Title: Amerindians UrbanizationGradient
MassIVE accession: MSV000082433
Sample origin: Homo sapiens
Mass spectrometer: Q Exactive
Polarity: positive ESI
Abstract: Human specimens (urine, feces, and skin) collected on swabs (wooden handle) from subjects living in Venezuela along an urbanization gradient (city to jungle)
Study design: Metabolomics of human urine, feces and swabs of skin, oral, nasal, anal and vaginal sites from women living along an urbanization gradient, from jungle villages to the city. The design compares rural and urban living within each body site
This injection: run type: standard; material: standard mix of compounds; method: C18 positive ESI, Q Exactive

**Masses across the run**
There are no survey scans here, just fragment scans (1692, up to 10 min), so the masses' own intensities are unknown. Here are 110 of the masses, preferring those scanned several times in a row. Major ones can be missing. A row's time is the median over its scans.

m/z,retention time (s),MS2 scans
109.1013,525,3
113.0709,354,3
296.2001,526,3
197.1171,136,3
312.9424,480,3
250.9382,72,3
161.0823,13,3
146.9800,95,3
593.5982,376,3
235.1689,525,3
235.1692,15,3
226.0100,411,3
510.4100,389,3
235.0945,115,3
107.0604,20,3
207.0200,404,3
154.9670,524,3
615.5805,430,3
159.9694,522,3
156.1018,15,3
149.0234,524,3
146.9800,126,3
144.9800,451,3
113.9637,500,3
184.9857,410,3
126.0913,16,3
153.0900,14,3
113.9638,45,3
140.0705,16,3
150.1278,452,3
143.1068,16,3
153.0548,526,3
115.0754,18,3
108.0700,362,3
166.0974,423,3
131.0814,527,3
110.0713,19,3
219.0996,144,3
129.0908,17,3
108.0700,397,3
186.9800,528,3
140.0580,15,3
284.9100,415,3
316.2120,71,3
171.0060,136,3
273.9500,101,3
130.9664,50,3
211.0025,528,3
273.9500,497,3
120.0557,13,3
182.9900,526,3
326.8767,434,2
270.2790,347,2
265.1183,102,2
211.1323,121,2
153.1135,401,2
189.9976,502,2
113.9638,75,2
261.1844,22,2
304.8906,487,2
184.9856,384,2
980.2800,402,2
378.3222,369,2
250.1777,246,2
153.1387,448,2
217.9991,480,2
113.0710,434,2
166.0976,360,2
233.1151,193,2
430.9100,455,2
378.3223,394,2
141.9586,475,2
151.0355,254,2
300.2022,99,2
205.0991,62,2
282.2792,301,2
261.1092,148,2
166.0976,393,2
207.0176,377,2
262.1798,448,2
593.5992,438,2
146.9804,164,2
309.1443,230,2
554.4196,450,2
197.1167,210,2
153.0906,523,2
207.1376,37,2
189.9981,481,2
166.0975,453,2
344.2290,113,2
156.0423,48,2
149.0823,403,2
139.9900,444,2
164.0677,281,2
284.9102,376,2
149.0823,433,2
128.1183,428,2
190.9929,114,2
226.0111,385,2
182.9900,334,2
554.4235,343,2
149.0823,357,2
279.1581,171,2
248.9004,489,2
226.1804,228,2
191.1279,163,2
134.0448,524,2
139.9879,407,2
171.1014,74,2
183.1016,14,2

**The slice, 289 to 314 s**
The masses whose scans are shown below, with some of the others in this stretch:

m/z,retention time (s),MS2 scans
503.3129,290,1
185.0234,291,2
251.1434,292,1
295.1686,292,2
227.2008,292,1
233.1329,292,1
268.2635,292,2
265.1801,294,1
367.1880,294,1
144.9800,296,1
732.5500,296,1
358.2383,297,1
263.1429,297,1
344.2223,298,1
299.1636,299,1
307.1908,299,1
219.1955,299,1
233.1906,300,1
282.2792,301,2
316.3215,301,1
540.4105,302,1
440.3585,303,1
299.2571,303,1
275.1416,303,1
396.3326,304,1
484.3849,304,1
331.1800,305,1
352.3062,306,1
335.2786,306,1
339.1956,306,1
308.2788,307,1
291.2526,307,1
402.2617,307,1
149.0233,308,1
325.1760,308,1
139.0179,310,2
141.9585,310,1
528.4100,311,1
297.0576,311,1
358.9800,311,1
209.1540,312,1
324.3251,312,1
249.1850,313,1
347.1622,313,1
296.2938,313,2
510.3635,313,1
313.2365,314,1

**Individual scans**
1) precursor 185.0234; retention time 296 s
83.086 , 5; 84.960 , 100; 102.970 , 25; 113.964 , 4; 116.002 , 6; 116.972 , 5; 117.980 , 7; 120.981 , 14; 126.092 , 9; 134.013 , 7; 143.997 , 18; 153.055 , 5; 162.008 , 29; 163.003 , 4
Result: Likely calcium adduct ion: CaC5H9N2O3+.

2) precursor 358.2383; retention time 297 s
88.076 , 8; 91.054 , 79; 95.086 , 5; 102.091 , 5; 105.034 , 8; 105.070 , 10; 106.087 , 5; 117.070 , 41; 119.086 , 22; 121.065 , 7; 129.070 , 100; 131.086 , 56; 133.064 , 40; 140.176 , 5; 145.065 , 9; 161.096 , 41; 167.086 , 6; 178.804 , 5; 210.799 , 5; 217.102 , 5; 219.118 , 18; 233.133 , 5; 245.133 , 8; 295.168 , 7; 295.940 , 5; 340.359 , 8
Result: Ion C22H32NO3+, likely [M+NH4]+ of C22H28O3; structure open.
Assigned peaks: 245.133 = C19H17+ | 167.086 = C13H11+ | 161.096 = C11H13O+ | 145.065 = C10H9O+ | 133.064 = C9H9O+ | 131.086 = C10H11+ | 129.070 = C10H9+ | 121.065 = C8H9O+ | 119.086 = C9H11+ | 117.070 = C9H9+ | 105.070 = C8H9+ | 105.034 = C7H5O+ | 95.086 = C7H11+ | 91.054 = C7H7+

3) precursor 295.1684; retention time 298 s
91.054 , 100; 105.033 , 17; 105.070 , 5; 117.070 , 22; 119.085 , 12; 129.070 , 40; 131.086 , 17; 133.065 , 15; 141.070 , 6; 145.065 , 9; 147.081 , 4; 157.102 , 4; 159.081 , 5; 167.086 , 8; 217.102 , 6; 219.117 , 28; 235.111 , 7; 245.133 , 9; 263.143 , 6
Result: Best ion formula, uncertain: C20H23O2+.
Possible structures for C20H22O2 [M+H]+ (probability): 0.10 uab-30, CC(=CC=CC(C)=CC(=O)O)C=C1CCCc2ccccc21 | 0.90 other
Assigned peaks: 263.143 = C19H19O+ | 245.133 = C19H17+ | 235.111 = C17H15O+ | 219.117 = C17H15+ | 217.102 = C17H13+ | 167.086 = C13H11+ | 159.081 = C11H11O+ | 157.102 = C12H13+ | 147.081 = C10H11O+ | 145.065 = C10H9O+ | 141.070 = C11H9+ | 133.065 = C9H9O+ | 131.086 = C10H11+ | 129.070 = C10H9+ | 119.085 = C9H11+ | 117.070 = C9H9+ | 105.070 = C8H9+ | 105.033 = C7H5O+ | 91.054 = C7H7+

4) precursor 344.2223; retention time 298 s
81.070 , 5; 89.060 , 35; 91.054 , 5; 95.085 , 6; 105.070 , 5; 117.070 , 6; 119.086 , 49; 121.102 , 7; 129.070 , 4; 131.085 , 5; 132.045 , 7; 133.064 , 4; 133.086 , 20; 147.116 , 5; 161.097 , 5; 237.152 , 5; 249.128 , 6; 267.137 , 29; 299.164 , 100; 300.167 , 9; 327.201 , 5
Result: Best ion formula, uncertain: C21H30NO3+.
Assigned peaks: 299.164 = C19H23O3+ | 267.137 = C18H19O2+ | 249.128 = C18H17O+ | 161.097 = C11H13O+ | 147.116 = C11H15+ | 133.064 = C9H9O+ | 131.085 = C10H11+ | 129.070 = C10H9+ | 121.102 = C9H13+ | 119.086 = C9H11+ | 117.070 = C9H9+ | 105.070 = C8H9+ | 95.085 = C7H11+ | 91.054 = C7H7+ | 81.070 = C6H9+

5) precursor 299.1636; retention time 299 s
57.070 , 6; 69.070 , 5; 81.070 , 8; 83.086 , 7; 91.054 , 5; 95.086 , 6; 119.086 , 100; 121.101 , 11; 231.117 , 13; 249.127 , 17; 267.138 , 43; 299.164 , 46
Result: Candidate ion formulas, none certain: C19H23O3+, score 0.86. If C19H23O3+: assigned ions: 267.138 C18H19O2+, 249.127 C18H17O+, 231.117 C18H15+, 121.101 C9H13+, 119.086 C9H11+, 95.086 C7H11+, 91.054 C7H7+, 83.086 C6H11+, 81.070 C6H9+, 69.070 C5H9+, 57.070 C4H9+. Losses from the precursor: CH4O to 267.138.

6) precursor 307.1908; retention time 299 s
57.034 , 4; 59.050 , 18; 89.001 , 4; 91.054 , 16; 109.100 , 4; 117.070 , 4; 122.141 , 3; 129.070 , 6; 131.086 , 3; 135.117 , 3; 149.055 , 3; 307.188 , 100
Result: Candidate ion formulas, none certain: C18H27O4+, score 0.82. The first would be C18H26O4 as [M+H]+. If C18H27O4+: assigned product ions: 135.117 C10H15+, 131.086 C10H11+, 129.070 C10H9+, 117.070 C9H9+, 91.054 C7H7+, 59.050 C3H7O+, 57.034 C3H5O+.

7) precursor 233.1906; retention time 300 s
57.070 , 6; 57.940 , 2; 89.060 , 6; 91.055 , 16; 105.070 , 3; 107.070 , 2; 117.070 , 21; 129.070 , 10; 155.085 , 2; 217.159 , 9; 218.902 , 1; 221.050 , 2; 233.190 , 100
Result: Tentatively p-Octylacetophenone, CCCCCCCCc1ccc(C(C)=O)cc1 (C16H24O, [M+H]+).
Possible structures for C16H24O [M+H]+ (probability): 0.53 p-Octylacetophenone, CCCCCCCCc1ccc(C(C)=O)cc1 | 0.47 other
Assigned peaks: 233.190 = precursor | 217.159 = C15H21O+ | 117.070 = C9H9+ | 105.070 = C8H9+ | 91.055 = C7H7+ | 57.070 = C4H9+

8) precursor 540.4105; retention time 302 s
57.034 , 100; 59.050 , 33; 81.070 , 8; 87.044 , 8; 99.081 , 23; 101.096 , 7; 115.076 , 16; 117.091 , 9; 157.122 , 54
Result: Ion C27H58NO9+, likely [M+NH4]+ of C27H54O9; structure open. Class: Organooxygen compounds.
Possible structures for C27H54O9 [M+NH4]+ (probability): 0.19 C=CCOCC(C)OCC(C)OCC(C)OCC(C)OCC(C)OCC(C)OCC(C)OCC(C)O (in silico) | 0.03 C=CCOC(C)COC(C)COC(C)COC(C)COC(C)COC(C)COC(C)COC(C)CO (in silico) | 0.78 other
Assigned peaks: 157.122 = C9H17O2+ | 117.091 = C6H13O2+ | 115.076 = C6H11O2+ | 101.096 = C6H13O+ | 99.081 = C6H11O+ | 87.044 = C4H7O2+ | 81.070 = C6H9+ | 59.050 = C3H7O+ | 57.034 = C3H5O+

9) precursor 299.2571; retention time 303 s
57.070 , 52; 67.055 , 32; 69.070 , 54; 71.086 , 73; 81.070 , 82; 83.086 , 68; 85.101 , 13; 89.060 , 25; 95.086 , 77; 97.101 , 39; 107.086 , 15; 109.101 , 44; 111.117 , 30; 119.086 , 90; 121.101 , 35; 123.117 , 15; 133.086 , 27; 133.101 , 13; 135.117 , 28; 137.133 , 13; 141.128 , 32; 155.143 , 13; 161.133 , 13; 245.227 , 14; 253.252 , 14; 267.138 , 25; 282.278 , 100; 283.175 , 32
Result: Ion C18H35O3+, likely [M+H]+ of C18H34O3; structure open. Class: Fatty Acyls. A better scan would help confirm this.
Assigned peaks: 245.227 = C18H29+ | 161.133 = C12H17+ | 155.143 = C10H19O+ | 141.128 = C9H17O+ | 137.133 = C10H17+ | 135.117 = C10H15+ | 133.101 = C10H13+ | 123.117 = C9H15+ | 121.101 = C9H13+ | 119.086 = C9H11+ | 111.117 = C8H15+ | 109.101 = C8H13+ | 107.086 = C8H11+ | 97.101 = C7H13+ | 95.086 = C7H11+ | 85.101 = C6H13+ | 83.086 = C6H11+ | 81.070 = C6H9+ | 71.086 = C5H11+ | 69.070 = C5H9+ | 67.055 = C5H7+ | 57.070 = C4H9+

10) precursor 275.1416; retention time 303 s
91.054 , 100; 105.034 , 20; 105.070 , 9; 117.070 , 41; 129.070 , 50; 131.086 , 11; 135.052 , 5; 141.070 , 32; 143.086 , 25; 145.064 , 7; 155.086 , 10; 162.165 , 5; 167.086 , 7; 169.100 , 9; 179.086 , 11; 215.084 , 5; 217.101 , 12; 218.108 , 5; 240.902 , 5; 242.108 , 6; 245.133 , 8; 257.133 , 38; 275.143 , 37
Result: Ion C20H19O+, likely [M+H]+ of C20H18O; structure open.
Assigned peaks: 275.143 = precursor | 257.133 = C20H17+ | 245.133 = C19H17+ | 217.101 = C17H13+ | 179.086 = C14H11+ | 167.086 = C13H11+ | 155.086 = C12H11+ | 145.064 = C10H9O+ | 143.086 = C11H11+ | 141.070 = C11H9+ | 131.086 = C10H11+ | 129.070 = C10H9+ | 117.070 = C9H9+ | 105.070 = C8H9+ | 105.034 = C7H5O+ | 91.054 = C7H7+

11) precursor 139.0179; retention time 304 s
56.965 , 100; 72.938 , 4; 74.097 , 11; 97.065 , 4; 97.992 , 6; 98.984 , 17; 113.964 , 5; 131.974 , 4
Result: Likely inorganic or metal-containing ion.

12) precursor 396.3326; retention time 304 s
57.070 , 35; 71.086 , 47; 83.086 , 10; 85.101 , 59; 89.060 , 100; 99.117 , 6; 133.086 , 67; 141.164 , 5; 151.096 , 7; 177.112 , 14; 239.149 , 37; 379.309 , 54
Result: Tentatively 2-[2-[2-[2-(2-decoxyethoxy)ethoxy]ethoxy]ethoxy]ethanol, CCCCCCCCCCOCCOCCOCCOCCOCCO or a related isomer (C20H42O6, [M+NH4]+). Class: Organooxygen compounds.
Assigned peaks: 239.149 = C10H23O6+ | 177.112 = C8H17O4+ | 151.096 = C6H15O4+ | 141.164 = C10H21+ | 133.086 = C6H13O3+ | 99.117 = C7H15+ | 89.060 = C4H9O2+ | 85.101 = C6H13+ | 83.086 = C6H11+ | 71.086 = C5H11+ | 57.070 = C4H9+

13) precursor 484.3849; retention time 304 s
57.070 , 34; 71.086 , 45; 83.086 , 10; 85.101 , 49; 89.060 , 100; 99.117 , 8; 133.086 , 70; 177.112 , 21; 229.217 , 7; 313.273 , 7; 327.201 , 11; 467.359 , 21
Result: Tentatively CCCCCCCCCCOCCOCCOCCOCCOCCOCCOCCO or a related isomer (C24H50O8, [M+NH4]+). Class: Organooxygen compounds.
Assigned peaks: 467.359 = C24H51O8+ | 327.201 = C14H31O8+ | 229.217 = C14H29O2+ | 177.112 = C8H17O4+ | 133.086 = C6H13O3+ | 99.117 = C7H15+ | 89.060 = C4H9O2+ | 85.101 = C6H13+ | 83.086 = C6H11+ | 71.086 = C5H11+ | 57.070 = C4H9+

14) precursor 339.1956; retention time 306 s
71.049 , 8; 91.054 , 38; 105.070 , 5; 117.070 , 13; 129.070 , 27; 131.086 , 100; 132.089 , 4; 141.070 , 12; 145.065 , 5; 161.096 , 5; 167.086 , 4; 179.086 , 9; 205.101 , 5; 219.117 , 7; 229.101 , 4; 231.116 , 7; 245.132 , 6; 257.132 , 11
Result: Ion C22H27O3+, likely [M+H]+ of C22H26O3; structure open.
Assigned peaks: 257.132 = C20H17+ | 245.132 = C19H17+ | 219.117 = C17H15+ | 205.101 = C16H13+ | 179.086 = C14H11+ | 167.086 = C13H11+ | 161.096 = C11H13O+ | 145.065 = C10H9O+ | 141.070 = C11H9+ | 131.086 = C10H11+ | 129.070 = C10H9+ | 117.070 = C9H9+ | 105.070 = C8H9+ | 91.054 = C7H7+ | 71.049 = C4H7O+

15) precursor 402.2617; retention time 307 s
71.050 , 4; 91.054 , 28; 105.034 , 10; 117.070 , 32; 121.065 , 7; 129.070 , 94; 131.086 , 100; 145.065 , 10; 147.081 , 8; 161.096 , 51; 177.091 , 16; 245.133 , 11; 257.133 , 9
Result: Best ion formula, uncertain: C24H36NO4+. A better scan would help confirm this.
Assigned peaks: 177.091 = C11H13O2+ | 161.096 = C11H13O+ | 147.081 = C10H11O+ | 145.065 = C10H9O+ | 131.086 = C10H11+ | 129.070 = C10H9+ | 121.065 = C8H9O+ | 117.070 = C9H9+ | 105.034 = C7H5O+ | 91.054 = C7H7+ | 71.050 = C4H7O+

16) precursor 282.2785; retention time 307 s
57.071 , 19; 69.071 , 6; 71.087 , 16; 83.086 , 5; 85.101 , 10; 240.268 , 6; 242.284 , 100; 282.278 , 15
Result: Best ion formula, uncertain: C18H36NO+.
Possible structures for C18H37NO2 [M+H-H2O]+ (probability): 0.08 N-[(2S,3R)-3-hydroxyhexadecan-2-yl]acetamide, CCCCCCCCCCCCCC(O)C(C)NC(C)=O | 0.05 N-(16-hydroxyhexadecyl)acetamide, CC(=O)NCCCCCCCCCCCCCCCCO | 0.03 N-(1-hydroxyhexadecan-2-yl)acetamide, CCCCCCCCCCCCCCC(CO)NC(C)=O | 0.84 other
Assigned peaks: 282.278 = precursor | 240.268 = C16H34N+ | 85.101 = C6H13+ | 83.086 = C6H11+ | 71.087 = C5H11+

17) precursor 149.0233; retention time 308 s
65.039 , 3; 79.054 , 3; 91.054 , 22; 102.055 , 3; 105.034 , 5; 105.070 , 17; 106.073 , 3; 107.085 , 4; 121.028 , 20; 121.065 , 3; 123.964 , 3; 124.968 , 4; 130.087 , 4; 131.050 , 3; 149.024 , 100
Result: Ion formula C8H5O3+; adduct and structure open. Possibly formed in the source.

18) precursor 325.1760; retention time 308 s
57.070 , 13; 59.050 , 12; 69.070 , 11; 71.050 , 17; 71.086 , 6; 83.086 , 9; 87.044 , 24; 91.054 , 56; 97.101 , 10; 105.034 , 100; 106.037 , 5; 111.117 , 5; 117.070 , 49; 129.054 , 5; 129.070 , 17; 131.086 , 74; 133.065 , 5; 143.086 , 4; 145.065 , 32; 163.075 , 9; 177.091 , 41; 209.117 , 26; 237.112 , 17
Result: Small ions: 131.086 C10H11+, 129.070 C10H9+, 117.070 C9H9+, 97.101 C7H13+, 91.054 C7H7+, 87.044 C4H7O2+, 83.086 C6H11+, 71.086 C5H11+, 71.050 C4H7O+, 69.070 C5H9+, 59.050 C3H7O+, 57.070 C4H9+.

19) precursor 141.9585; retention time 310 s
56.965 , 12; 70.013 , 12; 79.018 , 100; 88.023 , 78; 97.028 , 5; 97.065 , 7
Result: Not annotated.

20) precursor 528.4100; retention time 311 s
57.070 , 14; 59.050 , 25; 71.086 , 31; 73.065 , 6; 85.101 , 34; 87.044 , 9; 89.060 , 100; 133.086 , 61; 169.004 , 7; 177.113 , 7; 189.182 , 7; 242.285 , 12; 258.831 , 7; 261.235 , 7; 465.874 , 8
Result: Tentatively CCCCCCCCCCOCCOCCOCCOCCOCCOCCOCCOCCO or a related isomer (C26H54O9, [M+NH4]+). Class: Organooxygen compounds.
Assigned peaks: 242.285 = C16H36N+ | 177.113 = C8H17O4+ | 133.086 = C6H13O3+ | 89.060 = C4H9O2+ | 87.044 = C4H7O2+ | 85.101 = C6H13+ | 73.065 = C4H9O+ | 71.086 = C5H11+ | 59.050 = C3H7O+ | 57.070 = C4H9+

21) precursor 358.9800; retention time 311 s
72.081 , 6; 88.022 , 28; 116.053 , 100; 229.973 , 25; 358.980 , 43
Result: Likely aluminium adduct ion: AlC15H8O7S+.

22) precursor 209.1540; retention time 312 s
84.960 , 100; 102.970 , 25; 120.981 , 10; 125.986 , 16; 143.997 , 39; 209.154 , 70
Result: Best ion formula, uncertain: C13H21O2+. A better scan would help confirm this. Much of the strong signal is not assigned to this ion.

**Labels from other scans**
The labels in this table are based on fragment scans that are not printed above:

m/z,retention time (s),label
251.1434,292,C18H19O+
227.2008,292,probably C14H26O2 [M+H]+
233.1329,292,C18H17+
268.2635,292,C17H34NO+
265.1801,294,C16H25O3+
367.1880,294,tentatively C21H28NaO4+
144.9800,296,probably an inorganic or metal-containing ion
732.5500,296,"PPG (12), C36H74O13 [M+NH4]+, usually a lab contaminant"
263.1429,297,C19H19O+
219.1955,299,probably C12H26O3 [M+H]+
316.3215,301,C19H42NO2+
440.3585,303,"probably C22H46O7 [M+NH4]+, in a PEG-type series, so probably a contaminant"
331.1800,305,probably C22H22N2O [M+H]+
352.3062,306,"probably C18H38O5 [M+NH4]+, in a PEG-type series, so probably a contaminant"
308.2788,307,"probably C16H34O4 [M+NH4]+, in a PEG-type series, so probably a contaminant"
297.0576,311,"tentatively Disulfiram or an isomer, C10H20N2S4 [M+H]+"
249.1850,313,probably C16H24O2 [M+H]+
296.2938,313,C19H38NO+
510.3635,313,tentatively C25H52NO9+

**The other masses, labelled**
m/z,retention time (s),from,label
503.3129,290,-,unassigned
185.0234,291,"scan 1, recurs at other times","probably a calcium adduct ion (perhaps background, or a peak's tail)"
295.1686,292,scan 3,tentatively C20H23O2+
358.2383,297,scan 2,probably C22H28O3 [M+NH4]+
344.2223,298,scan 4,tentatively C21H30NO3+
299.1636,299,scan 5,unassigned
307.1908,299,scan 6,unassigned
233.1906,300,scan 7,"tentatively p-Octylacetophenone, C16H24O [M+H]+"
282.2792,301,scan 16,tentatively C18H36NO+
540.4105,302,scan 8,probably C27H54O9 [M+NH4]+
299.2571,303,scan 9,probably C18H34O3 [M+H]+
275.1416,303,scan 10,probably C20H18O [M+H]+
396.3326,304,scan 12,"tentatively 2-[2-[2-[2-(2-decoxyethoxy)ethoxy]ethoxy]ethoxy]ethanol or an isomer, C20H42O6 [M+NH4]+, usually a lab contaminant"
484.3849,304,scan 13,"tentatively CCCCCCCCCCOCCOCCOCCOCCOCCOCCOCCO or an isomer, C24H50O8 [M+NH4]+, usually a lab contaminant"
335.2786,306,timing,"probably [M+H]+ of the molecule that gives 352.3062 (C18H38O5), in a PEG-type series, so probably a contaminant"
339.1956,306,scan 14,probably C22H26O3 [M+H]+
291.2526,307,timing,"probably [M+H]+ of the molecule that gives 308.2788 (C16H34O4), in a PEG-type series, so probably a contaminant"
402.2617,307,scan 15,tentatively C24H36NO4+
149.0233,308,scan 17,probably C8H5O3+
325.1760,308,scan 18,unassigned
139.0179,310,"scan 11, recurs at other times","probably an inorganic or metal-containing ion (perhaps background, or a peak's tail)"
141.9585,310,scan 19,unassigned
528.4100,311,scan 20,"tentatively CCCCCCCCCCOCCOCCOCCOCCOCCOCCOCCOCCO or an isomer, C26H54O9 [M+NH4]+, usually a lab contaminant"
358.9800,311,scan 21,probably an aluminium adduct ion
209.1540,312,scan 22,tentatively C13H21O2+ (the spectrum may be mixed)
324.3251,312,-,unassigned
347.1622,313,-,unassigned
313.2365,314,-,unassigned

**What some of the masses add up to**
- At 306 s, 2 masses probably come from one molecule, C18H38O5, in a PEG-type series, so probably a contaminant: 352.3062 [M+NH4]+ and 335.2786 [M+H]+.
- At 307 s, 2 masses probably come from one molecule, C16H34O4, in a PEG-type series, so probably a contaminant: 308.2788 [M+NH4]+ and 291.2526 [M+H]+.